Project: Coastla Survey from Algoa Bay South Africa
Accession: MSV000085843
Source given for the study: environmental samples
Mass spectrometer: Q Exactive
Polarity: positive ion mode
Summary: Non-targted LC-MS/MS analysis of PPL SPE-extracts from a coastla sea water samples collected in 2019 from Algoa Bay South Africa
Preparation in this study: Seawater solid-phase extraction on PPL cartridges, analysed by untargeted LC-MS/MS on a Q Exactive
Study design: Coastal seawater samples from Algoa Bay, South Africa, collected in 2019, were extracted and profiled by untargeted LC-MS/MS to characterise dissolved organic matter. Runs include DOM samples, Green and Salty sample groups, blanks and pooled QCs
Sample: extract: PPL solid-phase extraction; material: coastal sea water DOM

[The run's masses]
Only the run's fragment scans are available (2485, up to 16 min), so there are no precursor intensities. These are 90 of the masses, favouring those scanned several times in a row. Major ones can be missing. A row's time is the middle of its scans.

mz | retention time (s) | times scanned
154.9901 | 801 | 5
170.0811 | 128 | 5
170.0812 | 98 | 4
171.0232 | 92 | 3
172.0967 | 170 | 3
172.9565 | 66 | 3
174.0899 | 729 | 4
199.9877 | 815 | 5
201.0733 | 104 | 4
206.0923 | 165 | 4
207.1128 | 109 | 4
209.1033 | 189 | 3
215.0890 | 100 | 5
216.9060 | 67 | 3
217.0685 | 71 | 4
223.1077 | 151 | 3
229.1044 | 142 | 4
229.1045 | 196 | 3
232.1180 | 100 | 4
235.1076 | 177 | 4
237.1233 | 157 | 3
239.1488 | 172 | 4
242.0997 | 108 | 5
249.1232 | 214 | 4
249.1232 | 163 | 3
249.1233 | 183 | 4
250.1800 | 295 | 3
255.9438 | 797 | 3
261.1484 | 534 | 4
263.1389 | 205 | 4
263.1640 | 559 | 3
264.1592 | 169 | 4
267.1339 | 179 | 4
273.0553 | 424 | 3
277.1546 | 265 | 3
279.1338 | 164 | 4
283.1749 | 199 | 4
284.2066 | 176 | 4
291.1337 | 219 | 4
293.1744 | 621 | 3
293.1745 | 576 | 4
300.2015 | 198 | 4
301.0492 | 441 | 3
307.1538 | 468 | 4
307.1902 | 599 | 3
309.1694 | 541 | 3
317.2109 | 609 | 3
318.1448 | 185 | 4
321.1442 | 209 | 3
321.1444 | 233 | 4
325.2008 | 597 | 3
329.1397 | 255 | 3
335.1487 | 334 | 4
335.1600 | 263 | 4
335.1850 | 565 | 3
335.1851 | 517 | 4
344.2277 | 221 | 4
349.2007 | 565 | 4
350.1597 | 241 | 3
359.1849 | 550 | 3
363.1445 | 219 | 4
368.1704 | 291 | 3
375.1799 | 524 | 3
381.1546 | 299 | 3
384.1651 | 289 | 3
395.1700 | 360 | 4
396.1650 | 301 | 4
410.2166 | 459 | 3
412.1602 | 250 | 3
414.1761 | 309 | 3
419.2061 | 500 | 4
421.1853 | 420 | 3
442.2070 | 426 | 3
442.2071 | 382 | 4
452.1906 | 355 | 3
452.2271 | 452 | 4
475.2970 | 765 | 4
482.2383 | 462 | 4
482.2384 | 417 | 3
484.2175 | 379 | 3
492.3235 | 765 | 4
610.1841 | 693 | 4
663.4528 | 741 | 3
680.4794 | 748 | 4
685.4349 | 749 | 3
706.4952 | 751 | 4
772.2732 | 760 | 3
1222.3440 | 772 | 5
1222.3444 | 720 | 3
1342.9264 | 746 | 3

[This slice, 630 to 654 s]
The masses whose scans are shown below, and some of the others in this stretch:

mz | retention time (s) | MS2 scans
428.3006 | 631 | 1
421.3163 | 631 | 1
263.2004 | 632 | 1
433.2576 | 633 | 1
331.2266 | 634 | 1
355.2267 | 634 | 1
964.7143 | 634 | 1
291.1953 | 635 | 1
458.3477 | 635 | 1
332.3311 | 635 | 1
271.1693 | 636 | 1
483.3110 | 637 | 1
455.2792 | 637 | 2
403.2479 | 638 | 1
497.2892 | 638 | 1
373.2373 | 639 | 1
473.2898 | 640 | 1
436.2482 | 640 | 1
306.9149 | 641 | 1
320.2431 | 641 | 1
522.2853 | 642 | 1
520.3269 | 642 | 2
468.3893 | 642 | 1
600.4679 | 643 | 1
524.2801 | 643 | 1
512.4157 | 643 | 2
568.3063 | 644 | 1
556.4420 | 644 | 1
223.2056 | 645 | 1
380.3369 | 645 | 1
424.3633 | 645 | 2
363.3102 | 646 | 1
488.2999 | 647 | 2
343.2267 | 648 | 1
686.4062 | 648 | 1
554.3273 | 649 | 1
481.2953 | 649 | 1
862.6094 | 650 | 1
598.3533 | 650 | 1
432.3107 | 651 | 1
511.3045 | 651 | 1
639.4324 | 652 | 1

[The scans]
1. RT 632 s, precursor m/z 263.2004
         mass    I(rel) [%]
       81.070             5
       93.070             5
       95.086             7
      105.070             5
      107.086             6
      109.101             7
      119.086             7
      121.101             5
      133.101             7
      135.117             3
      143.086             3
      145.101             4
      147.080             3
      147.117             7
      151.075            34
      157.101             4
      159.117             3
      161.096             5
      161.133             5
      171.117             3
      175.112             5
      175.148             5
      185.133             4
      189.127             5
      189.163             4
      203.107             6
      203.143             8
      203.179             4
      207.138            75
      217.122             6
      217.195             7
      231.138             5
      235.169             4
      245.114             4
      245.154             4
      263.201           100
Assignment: The ion is C17H27O2+. Confidence 0.98.
Assigned peaks:
- 81.070 = C6H9+
- 93.070 = C7H9+
- 95.086 = C7H11+
- 105.070 = C8H9+
- 107.086 = C8H11+
- 109.101 = C8H13+
- 119.086 = C9H11+
- 135.117 = C10H15+
- 143.086 = C11H11+
- 147.080 = C10H11O+
- 147.117 = C11H15+
- 151.075 = C9H11O2+
- 161.133 = C12H17+
- 175.112 = C12H15O+
- 175.148 = C13H19+
- 185.133 = C14H17+
- 189.127 = C13H17O+
- 189.163 = C14H21+
- 203.143 = C14H19O+
- 203.179 = C15H23+
- 207.138 = C13H19O2+
- 217.195 = C16H25+
- 235.169 = C15H23O2+
- 263.201 = C17H27O2+ precursor

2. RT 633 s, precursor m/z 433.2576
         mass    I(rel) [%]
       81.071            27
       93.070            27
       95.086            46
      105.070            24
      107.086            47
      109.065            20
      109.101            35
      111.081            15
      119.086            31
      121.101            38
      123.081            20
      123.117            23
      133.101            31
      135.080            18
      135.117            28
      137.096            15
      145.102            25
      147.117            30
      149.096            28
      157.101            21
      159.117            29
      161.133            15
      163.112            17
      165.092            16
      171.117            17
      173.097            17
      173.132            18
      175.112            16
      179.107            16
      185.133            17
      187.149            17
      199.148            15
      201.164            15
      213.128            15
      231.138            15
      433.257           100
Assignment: The ion is C25H37O6+. Confidence 0.98.
Assigned peaks:
- 81.071 = C6H9+
- 93.070 = C7H9+
- 95.086 = C7H11+
- 105.070 = C8H9+
- 107.086 = C8H11+
- 109.065 = C7H9O+
- 109.101 = C8H13+
- 111.081 = C7H11O+
- 119.086 = C9H11+
- 123.117 = C9H15+
- 135.117 = C10H15+
- 137.096 = C9H13O+
- 147.117 = C11H15+
- 149.096 = C10H13O+
- 157.101 = C12H13+
- 161.133 = C12H17+
- 163.112 = C11H15O+
- 165.092 = C10H13O2+
- 171.117 = C13H15+
- 173.132 = C13H17+
- 175.112 = C12H15O+
- 179.107 = C11H15O2+
- 185.133 = C14H17+
- 187.149 = C14H19+
- 199.148 = C15H19+
- 201.164 = C15H21+
- 213.128 = C15H17O+
- 231.138 = C15H19O2+
- 433.257 = C25H37O6+ precursor

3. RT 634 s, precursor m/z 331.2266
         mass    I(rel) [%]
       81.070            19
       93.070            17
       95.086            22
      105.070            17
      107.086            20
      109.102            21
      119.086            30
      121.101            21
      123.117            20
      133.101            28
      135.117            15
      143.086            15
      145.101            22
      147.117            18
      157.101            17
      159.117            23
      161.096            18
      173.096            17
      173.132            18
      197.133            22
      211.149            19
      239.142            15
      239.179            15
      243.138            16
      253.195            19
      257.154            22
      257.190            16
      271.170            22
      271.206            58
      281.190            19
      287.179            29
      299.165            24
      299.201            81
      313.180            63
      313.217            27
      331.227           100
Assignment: The ion is C21H31O3+. Confidence 1.00.
Assigned peaks:
- 81.070 = C6H9+
- 93.070 = C7H9+
- 95.086 = C7H11+
- 105.070 = C8H9+
- 107.086 = C8H11+
- 109.102 = C8H13+
- 119.086 = C9H11+
- 123.117 = C9H15+
- 135.117 = C10H15+
- 143.086 = C11H11+
- 147.117 = C11H15+
- 157.101 = C12H13+
- 173.132 = C13H17+
- 197.133 = C15H17+
- 211.149 = C16H19+
- 239.179 = C18H23+
- 243.138 = C16H19O2+
- 253.195 = C19H25+
- 257.154 = C17H21O2+
- 257.190 = C18H25O+
- 271.170 = C18H23O2+
- 271.206 = C19H27O+
- 281.190 = C20H25O+
- 299.201 = C20H27O2+
- 313.217 = C21H29O2+
- 331.227 = C21H31O3+ precursor

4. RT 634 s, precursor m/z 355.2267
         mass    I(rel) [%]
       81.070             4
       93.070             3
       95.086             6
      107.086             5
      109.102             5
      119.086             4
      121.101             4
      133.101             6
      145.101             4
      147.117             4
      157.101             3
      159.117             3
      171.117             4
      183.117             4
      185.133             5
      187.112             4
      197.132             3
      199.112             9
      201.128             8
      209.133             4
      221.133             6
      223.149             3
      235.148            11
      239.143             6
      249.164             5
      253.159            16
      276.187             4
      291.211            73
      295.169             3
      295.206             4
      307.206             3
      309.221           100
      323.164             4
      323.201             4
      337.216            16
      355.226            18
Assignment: The ion is C23H31O3+. Confidence 1.00.
Assigned peaks:
- 81.070 = C6H9+
- 95.086 = C7H11+
- 107.086 = C8H11+
- 109.102 = C8H13+
- 147.117 = C11H15+
- 183.117 = C14H15+
- 185.133 = C14H17+
- 187.112 = C13H15O+
- 199.112 = C14H15O+
- 201.128 = C14H17O+
- 221.133 = C17H17+
- 235.148 = C18H19+
- 239.143 = C17H19O+
- 249.164 = C19H21+
- 253.159 = C18H21O+
- 291.211 = C22H27+
- 309.221 = C22H29O+
- 323.201 = C22H27O2+
- 337.216 = C23H29O2+
- 355.226 = C23H31O3+ precursor

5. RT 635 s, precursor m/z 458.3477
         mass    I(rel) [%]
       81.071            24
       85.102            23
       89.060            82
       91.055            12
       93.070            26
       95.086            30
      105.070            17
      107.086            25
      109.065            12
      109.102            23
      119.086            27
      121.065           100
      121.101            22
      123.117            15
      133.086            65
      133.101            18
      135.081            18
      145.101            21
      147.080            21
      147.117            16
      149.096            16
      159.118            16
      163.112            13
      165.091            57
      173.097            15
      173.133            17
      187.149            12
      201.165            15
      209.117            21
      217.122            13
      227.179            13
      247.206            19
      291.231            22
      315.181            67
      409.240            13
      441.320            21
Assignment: Likely formula C25H44O6 ([M+NH4]+, ion C25H48NO6+). Confidence 0.94.
Structure candidates for C25H44O6 [M+NH4]+, most likely first:
- CCCCCCC(C)(C)c1ccc(OCCOCCOCCOCCOCCO)cc1: 15%
- CCCCCCCCCc1ccc(OCCOCCOCCOCCOCCO)cc1: 12%
- not listed: 73%
Assigned peaks:
- 81.071 = C6H9+
- 85.102 = C6H13+
- 91.055 = C7H7+
- 93.070 = C7H9+
- 95.086 = C7H11+
- 105.070 = C8H9+
- 107.086 = C8H11+
- 109.065 = C7H9O+
- 109.102 = C8H13+
- 119.086 = C9H11+
- 121.065 = C8H9O+
- 123.117 = C9H15+
- 147.080 = C10H11O+
- 147.117 = C11H15+
- 149.096 = C10H13O+
- 163.112 = C11H15O+
- 165.091 = C10H13O2+
- 173.133 = C13H17+
- 187.149 = C14H19+
- 201.165 = C15H21+
- 209.117 = C12H17O3+
- 217.122 = C14H17O2+
- 227.179 = C17H23+
- 247.206 = C17H27O+
- 315.181 = C16H27O6+

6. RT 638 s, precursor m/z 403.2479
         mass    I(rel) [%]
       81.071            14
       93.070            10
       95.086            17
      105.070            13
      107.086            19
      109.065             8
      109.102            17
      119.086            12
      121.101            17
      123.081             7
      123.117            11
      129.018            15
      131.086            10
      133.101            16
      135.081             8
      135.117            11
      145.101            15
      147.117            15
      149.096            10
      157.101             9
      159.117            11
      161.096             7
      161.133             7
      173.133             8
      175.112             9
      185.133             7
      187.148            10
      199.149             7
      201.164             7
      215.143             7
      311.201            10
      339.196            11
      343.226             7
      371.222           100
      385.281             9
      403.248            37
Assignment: The ion is C24H35O5+. This scan alone may not settle the call. Confidence 0.93.
Assigned peaks:
- 81.071 = C6H9+
- 93.070 = C7H9+
- 95.086 = C7H11+
- 105.070 = C8H9+
- 107.086 = C8H11+
- 109.065 = C7H9O+
- 109.102 = C8H13+
- 119.086 = C9H11+
- 123.117 = C9H15+
- 129.018 = C5H5O4+
- 131.086 = C10H11+
- 135.117 = C10H15+
- 147.117 = C11H15+
- 149.096 = C10H13O+
- 157.101 = C12H13+
- 161.133 = C12H17+
- 173.133 = C13H17+
- 175.112 = C12H15O+
- 185.133 = C14H17+
- 187.148 = C14H19+
- 199.149 = C15H19+
- 201.164 = C15H21+
- 215.143 = C15H19O+
- 311.201 = C21H27O2+
- 339.196 = C22H27O3+
- 343.226 = C22H31O3+
- 371.222 = C23H31O4+
- 403.248 = C24H35O5+ precursor

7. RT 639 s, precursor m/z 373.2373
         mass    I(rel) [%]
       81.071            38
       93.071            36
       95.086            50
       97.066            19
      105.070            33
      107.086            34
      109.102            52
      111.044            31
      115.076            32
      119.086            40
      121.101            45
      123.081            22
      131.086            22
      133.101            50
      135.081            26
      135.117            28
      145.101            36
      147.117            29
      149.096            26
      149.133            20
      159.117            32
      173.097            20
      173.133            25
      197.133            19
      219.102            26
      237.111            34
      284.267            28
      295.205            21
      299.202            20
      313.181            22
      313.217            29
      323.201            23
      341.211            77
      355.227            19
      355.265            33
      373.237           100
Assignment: The ion is C23H33O4+. Confidence 0.99.
Assigned peaks:
- 81.071 = C6H9+
- 93.071 = C7H9+
- 95.086 = C7H11+
- 97.066 = C6H9O+
- 105.070 = C8H9+
- 107.086 = C8H11+
- 109.102 = C8H13+
- 111.044 = C6H7O2+
- 115.076 = C6H11O2+
- 119.086 = C9H11+
- 131.086 = C10H11+
- 135.117 = C10H15+
- 147.117 = C11H15+
- 149.096 = C10H13O+
- 149.133 = C11H17+
- 173.133 = C13H17+
- 197.133 = C15H17+
- 219.102 = C13H15O3+
- 295.205 = C21H27O+
- 299.202 = C20H27O2+
- 313.181 = C20H25O3+
- 313.217 = C21H29O2+
- 323.201 = C22H27O2+
- 341.211 = C22H29O3+
- 355.227 = C23H31O3+
- 373.237 = C23H33O4+ precursor

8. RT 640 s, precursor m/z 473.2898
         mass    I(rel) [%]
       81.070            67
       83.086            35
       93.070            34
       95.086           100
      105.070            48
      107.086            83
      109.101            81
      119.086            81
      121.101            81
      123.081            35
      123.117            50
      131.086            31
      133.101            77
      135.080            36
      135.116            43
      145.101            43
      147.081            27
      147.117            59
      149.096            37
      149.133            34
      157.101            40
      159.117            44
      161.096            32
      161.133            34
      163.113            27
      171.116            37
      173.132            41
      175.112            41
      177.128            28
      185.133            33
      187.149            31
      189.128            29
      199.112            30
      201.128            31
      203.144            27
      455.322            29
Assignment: Tentative composition C28H41O6+. This ion alone may not settle the call. Confidence 0.88.
Assigned peaks:
- 81.070 = C6H9+
- 83.086 = C6H11+
- 93.070 = C7H9+
- 95.086 = C7H11+
- 105.070 = C8H9+
- 107.086 = C8H11+
- 109.101 = C8H13+
- 119.086 = C9H11+
- 123.117 = C9H15+
- 131.086 = C10H11+
- 135.116 = C10H15+
- 147.081 = C10H11O+
- 147.117 = C11H15+
- 149.096 = C10H13O+
- 149.133 = C11H17+
- 157.101 = C12H13+
- 161.133 = C12H17+
- 163.113 = C11H15O+
- 171.116 = C13H15+
- 173.132 = C13H17+
- 175.112 = C12H15O+
- 177.128 = C12H17O+
- 185.133 = C14H17+
- 187.149 = C14H19+
- 189.128 = C13H17O+
- 199.112 = C14H15O+
- 201.128 = C14H17O+
- 203.144 = C14H19O+

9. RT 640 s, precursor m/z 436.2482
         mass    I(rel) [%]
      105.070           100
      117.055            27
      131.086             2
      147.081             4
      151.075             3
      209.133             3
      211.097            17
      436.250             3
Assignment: The ion is C27H34NO4+. Confidence 0.96.
Assigned peaks:
- 105.070 = C8H9+
- 117.055 = C5H9O3+
- 147.081 = C10H11O+
- 211.097 = C11H15O4+
- 436.250 = C27H34NO4+ precursor

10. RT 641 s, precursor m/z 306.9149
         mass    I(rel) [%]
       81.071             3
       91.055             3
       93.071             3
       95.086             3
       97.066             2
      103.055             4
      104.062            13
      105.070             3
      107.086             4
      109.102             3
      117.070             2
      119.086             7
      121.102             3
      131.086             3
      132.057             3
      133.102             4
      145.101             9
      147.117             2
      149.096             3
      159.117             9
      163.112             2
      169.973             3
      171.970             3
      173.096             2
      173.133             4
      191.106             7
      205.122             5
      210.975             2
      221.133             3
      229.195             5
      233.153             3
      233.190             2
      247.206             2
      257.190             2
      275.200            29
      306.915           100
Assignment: Small ions: 105.070 C8H9+, 103.055 C8H7+, 95.086 C7H11+, 91.055 C7H7+.

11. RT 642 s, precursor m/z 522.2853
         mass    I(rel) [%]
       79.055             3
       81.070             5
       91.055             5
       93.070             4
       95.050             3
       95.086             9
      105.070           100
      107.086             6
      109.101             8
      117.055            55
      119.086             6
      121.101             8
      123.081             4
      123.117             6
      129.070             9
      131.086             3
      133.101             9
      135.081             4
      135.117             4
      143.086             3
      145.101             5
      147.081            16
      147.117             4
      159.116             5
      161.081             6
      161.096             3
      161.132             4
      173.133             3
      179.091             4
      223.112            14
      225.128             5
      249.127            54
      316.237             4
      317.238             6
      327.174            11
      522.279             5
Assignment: Tentative formulas, best first: C31H40NO6+, score 0.75. If C31H40NO6+: fragment formulas: 327.174 C24H23O+, 249.127 C18H17O+, 225.128 C16H17O+, 223.112 C16H15O+, 179.091 C7H15O5+, 161.132 C12H17+, 161.081 C7H13O4+, 147.117 C11H15+, 147.081 C10H11O+, 129.070 C10H9+, 123.117 C9H15+, 119.086 C9H11+, 117.055 C5H9O3+, 109.101 C8H13+, 107.086 C8H11+, 105.070 C8H9+, 95.086 C7H11+, 93.070 C7H9+, 91.055 C7H7+, 81.070 C6H9+.

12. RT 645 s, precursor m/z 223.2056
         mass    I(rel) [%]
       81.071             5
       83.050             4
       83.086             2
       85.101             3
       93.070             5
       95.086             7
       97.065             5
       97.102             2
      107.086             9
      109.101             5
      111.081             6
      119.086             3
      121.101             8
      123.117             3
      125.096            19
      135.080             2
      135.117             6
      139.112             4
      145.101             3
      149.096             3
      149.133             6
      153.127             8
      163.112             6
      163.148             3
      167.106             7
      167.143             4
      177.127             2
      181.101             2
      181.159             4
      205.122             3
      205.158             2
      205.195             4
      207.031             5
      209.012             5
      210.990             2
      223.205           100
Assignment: Likely formula C15H26O ([M+H]+, ion C15H27O+). Confidence 0.86.
Assigned peaks:
- 81.071 = C6H9+
- 83.050 = C5H7O+
- 83.086 = C6H11+
- 85.101 = C6H13+
- 93.070 = C7H9+
- 95.086 = C7H11+
- 97.065 = C6H9O+
- 97.102 = C7H13+
- 107.086 = C8H11+
- 109.101 = C8H13+
- 111.081 = C7H11O+
- 119.086 = C9H11+
- 123.117 = C9H15+
- 125.096 = C8H13O+
- 135.117 = C10H15+
- 139.112 = C9H15O+
- 149.133 = C11H17+
- 153.127 = C10H17O+
- 163.148 = C12H19+
- 167.143 = C11H19O+
- 181.159 = C12H21O+
- 205.195 = C15H25+
- 223.205 = C15H27O+ precursor

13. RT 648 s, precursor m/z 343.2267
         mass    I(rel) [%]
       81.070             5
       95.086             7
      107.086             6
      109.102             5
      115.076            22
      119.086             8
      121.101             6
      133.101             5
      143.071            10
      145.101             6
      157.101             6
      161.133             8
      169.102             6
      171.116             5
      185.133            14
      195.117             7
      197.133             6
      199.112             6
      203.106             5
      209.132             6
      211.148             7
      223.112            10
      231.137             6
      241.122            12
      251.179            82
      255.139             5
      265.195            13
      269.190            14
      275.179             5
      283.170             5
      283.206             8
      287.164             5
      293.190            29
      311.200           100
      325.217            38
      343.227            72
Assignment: The ion is C22H31O3+. Confidence 1.00.
Assigned peaks:
- 81.070 = C6H9+
- 95.086 = C7H11+
- 107.086 = C8H11+
- 109.102 = C8H13+
- 115.076 = C6H11O2+
- 119.086 = C9H11+
- 143.071 = C7H11O3+
- 157.101 = C12H13+
- 161.133 = C12H17+
- 169.102 = C13H13+
- 171.116 = C13H15+
- 185.133 = C14H17+
- 195.117 = C15H15+
- 197.133 = C15H17+
- 199.112 = C14H15O+
- 203.106 = C13H15O2+
- 209.132 = C16H17+
- 211.148 = C16H19+
- 231.137 = C15H19O2+
- 241.122 = C16H17O2+
- 251.179 = C19H23+
- 255.139 = C17H19O2+
- 265.195 = C20H25+
- 269.190 = C19H25O+
- 275.179 = C21H23+
- 283.170 = C19H23O2+
- 283.206 = C20H27O+
- 287.164 = C18H23O3+
- 293.190 = C21H25O+
- 311.200 = C21H27O2+
- 325.217 = C22H29O2+
- 343.227 = C22H31O3+ precursor

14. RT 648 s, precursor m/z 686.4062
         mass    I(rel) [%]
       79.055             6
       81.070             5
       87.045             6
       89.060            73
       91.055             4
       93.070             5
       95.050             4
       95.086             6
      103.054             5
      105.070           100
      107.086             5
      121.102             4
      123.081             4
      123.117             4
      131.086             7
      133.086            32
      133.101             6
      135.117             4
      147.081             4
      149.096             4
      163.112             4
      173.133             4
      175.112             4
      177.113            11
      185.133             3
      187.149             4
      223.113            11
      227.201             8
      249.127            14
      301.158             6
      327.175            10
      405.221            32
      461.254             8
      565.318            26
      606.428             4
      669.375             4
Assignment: Small ions: 131.086 C10H11+, 105.070 C8H9+, 95.086 C7H11+, 89.060 C4H9O2+, 87.045 C4H7O2+, 81.070 C6H9+, 79.055 C6H7+.

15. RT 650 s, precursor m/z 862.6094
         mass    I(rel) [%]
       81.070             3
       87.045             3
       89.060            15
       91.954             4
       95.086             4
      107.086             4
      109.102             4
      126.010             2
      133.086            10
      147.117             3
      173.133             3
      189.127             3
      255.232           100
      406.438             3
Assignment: [M+NH4]+ of C42H84O16; probably CCCCCCCCCCCCCC(=O)OCCOCCOCCOCCOCCOCCOCCOCCOCCOCCOCCOCCOCCOCCO or a near isomer. Confidence 0.74.
Assigned peaks:
- 89.060 = C4H9O2+
- 255.232 = C16H31O2+

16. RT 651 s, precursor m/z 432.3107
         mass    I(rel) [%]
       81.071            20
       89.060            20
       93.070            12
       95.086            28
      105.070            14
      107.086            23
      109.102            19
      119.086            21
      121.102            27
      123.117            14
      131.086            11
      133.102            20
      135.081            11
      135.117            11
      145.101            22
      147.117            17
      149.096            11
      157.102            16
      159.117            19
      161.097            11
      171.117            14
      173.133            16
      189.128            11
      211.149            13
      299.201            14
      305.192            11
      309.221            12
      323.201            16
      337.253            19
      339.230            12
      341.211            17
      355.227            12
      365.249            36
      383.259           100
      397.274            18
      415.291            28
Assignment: Likely formula C26H38O4 ([M+NH4]+, ion C26H42NO4+). Confidence 0.98.
Assigned peaks:
- 81.071 = C6H9+
- 93.070 = C7H9+
- 95.086 = C7H11+
- 105.070 = C8H9+
- 107.086 = C8H11+
- 109.102 = C8H13+
- 119.086 = C9H11+
- 123.117 = C9H15+
- 131.086 = C10H11+
- 135.117 = C10H15+
- 147.117 = C11H15+
- 149.096 = C10H13O+
- 157.102 = C12H13+
- 171.117 = C13H15+
- 173.133 = C13H17+
- 189.128 = C13H17O+
- 299.201 = C20H27O2+
- 337.253 = C24H33O+
- 355.227 = C23H31O3+
- 383.259 = C25H35O3+
- 397.274 = C26H37O3+

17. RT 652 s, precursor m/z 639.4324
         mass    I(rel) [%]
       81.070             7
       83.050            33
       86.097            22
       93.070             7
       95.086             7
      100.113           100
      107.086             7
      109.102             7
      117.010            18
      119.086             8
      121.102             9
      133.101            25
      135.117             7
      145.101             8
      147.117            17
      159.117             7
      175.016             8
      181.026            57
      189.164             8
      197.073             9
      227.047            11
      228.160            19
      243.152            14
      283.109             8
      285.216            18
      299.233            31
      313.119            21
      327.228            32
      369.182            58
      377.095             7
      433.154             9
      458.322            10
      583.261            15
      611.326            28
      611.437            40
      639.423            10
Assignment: Likely formula C33H58N4O8 ([M+H]+, ion C33H59N4O8+). Confidence 0.94.
Structure candidates for C33H58N4O8 [M+H]+, most likely first:
- Sporidesmolide-I, CC(C)CC1N=C(O)C(C(C)C)N=C(O)C(C(C)C)OC(=O)C(CC(C)C)N(C)C(=O)C(C(C)C)N=C(O)C(C(C)C)OC1=O: 7%
- CC(C)CC1NC(=O)C(C(C)C)NC(=O)CC(C)COC(=O)C(CC(C)C)N(C)C(=O)C(C(C)C)NC(=O)C(C(C)C)OC1=O: 6%
- not listed: 87%
Assigned peaks:
- 81.070 = C6H9+
- 83.050 = C5H7O+
- 86.097 = C5H12N+
- 93.070 = C7H9+
- 95.086 = C7H11+
- 100.113 = C6H14N+
- 107.086 = C8H11+
- 109.102 = C8H13+
- 119.086 = C9H11+
- 135.117 = C10H15+
- 147.117 = C11H15+
- 189.164 = C14H21+
- 228.160 = C12H22NO3+
- 299.233 = C16H31N2O3+
- 313.119 = C17H17N2O4+
- 327.228 = C17H31N2O4+
- 458.322 = C23H44N3O6+
- 611.437 = C32H59N4O7+

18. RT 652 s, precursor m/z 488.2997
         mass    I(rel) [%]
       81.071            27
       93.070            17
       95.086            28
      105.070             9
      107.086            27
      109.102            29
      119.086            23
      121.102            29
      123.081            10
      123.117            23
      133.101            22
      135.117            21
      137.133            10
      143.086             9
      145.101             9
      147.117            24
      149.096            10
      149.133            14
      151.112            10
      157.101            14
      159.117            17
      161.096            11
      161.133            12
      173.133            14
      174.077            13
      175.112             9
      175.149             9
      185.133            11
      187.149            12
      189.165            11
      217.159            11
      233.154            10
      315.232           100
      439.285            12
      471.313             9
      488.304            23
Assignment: The ion is C28H42NO6+. Confidence 0.94.
Assigned peaks:
- 81.071 = C6H9+
- 93.070 = C7H9+
- 95.086 = C7H11+
- 105.070 = C8H9+
- 107.086 = C8H11+
- 109.102 = C8H13+
- 119.086 = C9H11+
- 123.117 = C9H15+
- 135.117 = C10H15+
- 137.133 = C10H17+
- 143.086 = C11H11+
- 147.117 = C11H15+
- 149.096 = C10H13O+
- 149.133 = C11H17+
- 151.112 = C10H15O+
- 157.101 = C12H13+
- 161.133 = C12H17+
- 173.133 = C13H17+
- 174.077 = C7H12NO4+
- 175.112 = C12H15O+
- 175.149 = C13H19+
- 185.133 = C14H17+
- 187.149 = C14H19+
- 189.165 = C14H21+
- 217.159 = C15H21O+
- 233.154 = C15H21O2+
- 315.232 = C21H31O2+
- 488.304 = C28H42NO6+ precursor

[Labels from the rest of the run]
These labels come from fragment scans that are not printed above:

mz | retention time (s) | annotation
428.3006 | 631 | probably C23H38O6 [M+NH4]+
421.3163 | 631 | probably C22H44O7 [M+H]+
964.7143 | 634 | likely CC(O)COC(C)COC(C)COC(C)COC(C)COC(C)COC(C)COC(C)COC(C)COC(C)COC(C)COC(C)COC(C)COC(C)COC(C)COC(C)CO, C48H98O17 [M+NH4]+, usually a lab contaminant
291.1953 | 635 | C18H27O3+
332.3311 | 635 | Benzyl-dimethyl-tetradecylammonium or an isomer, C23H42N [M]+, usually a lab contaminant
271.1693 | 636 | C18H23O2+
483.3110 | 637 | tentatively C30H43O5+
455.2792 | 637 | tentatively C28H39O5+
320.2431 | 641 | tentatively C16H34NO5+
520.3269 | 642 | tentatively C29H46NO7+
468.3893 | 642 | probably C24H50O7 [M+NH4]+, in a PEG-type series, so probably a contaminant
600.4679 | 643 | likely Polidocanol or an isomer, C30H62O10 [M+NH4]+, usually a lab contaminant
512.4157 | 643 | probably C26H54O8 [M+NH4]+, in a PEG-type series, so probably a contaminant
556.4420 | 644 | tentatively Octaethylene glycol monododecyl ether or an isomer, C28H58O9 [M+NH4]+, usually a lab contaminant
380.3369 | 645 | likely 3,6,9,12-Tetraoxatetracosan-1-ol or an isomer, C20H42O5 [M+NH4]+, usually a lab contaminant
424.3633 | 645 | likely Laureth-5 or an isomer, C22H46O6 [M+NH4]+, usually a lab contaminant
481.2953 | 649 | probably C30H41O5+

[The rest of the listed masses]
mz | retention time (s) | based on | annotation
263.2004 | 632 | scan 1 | C17H27O2+
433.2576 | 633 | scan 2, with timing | C25H37O6+, though it may just be [M+Na]+ of the molecule that gives 428.3006 (C23H38O6)
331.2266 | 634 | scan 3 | C21H31O3+
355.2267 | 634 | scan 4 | C23H31O3+
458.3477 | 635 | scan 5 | probably C25H44O6 [M+NH4]+
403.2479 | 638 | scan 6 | probably C24H35O5+
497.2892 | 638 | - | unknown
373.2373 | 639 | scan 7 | C23H33O4+
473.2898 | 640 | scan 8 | tentatively C28H41O6+
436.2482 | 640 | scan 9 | C27H34NO4+
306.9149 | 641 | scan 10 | unknown
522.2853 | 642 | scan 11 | unknown
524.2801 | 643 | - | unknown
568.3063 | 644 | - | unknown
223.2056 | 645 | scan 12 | probably C15H26O [M+H]+
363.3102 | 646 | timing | probably [M+H]+ of the molecule that gives 380.3369 (likely 3,6,9,12-Tetraoxatetracosan-1-ol or an isomer), usually a lab contaminant
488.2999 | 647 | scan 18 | C28H42NO6+
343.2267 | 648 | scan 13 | C22H31O3+
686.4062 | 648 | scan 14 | unknown
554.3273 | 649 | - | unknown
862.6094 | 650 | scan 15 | likely CCCCCCCCCCCCCC(=O)OCCOCCOCCOCCOCCOCCOCCOCCOCCOCCOCCOCCOCCOCCO or an isomer, C42H84O16 [M+NH4]+, usually a lab contaminant
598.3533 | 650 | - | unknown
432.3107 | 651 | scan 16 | probably C26H38O4 [M+NH4]+
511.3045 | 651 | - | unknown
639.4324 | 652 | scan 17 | probably C33H58N4O8 [M+H]+

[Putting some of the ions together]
- At 645 s, 2 masses probably come from one molecule, likely 3,6,9,12-Tetraoxatetracosan-1-ol or an isomer (C20H42O5), usually a lab contaminant: 380.3369 [M+NH4]+ and 363.3102 [M+H]+.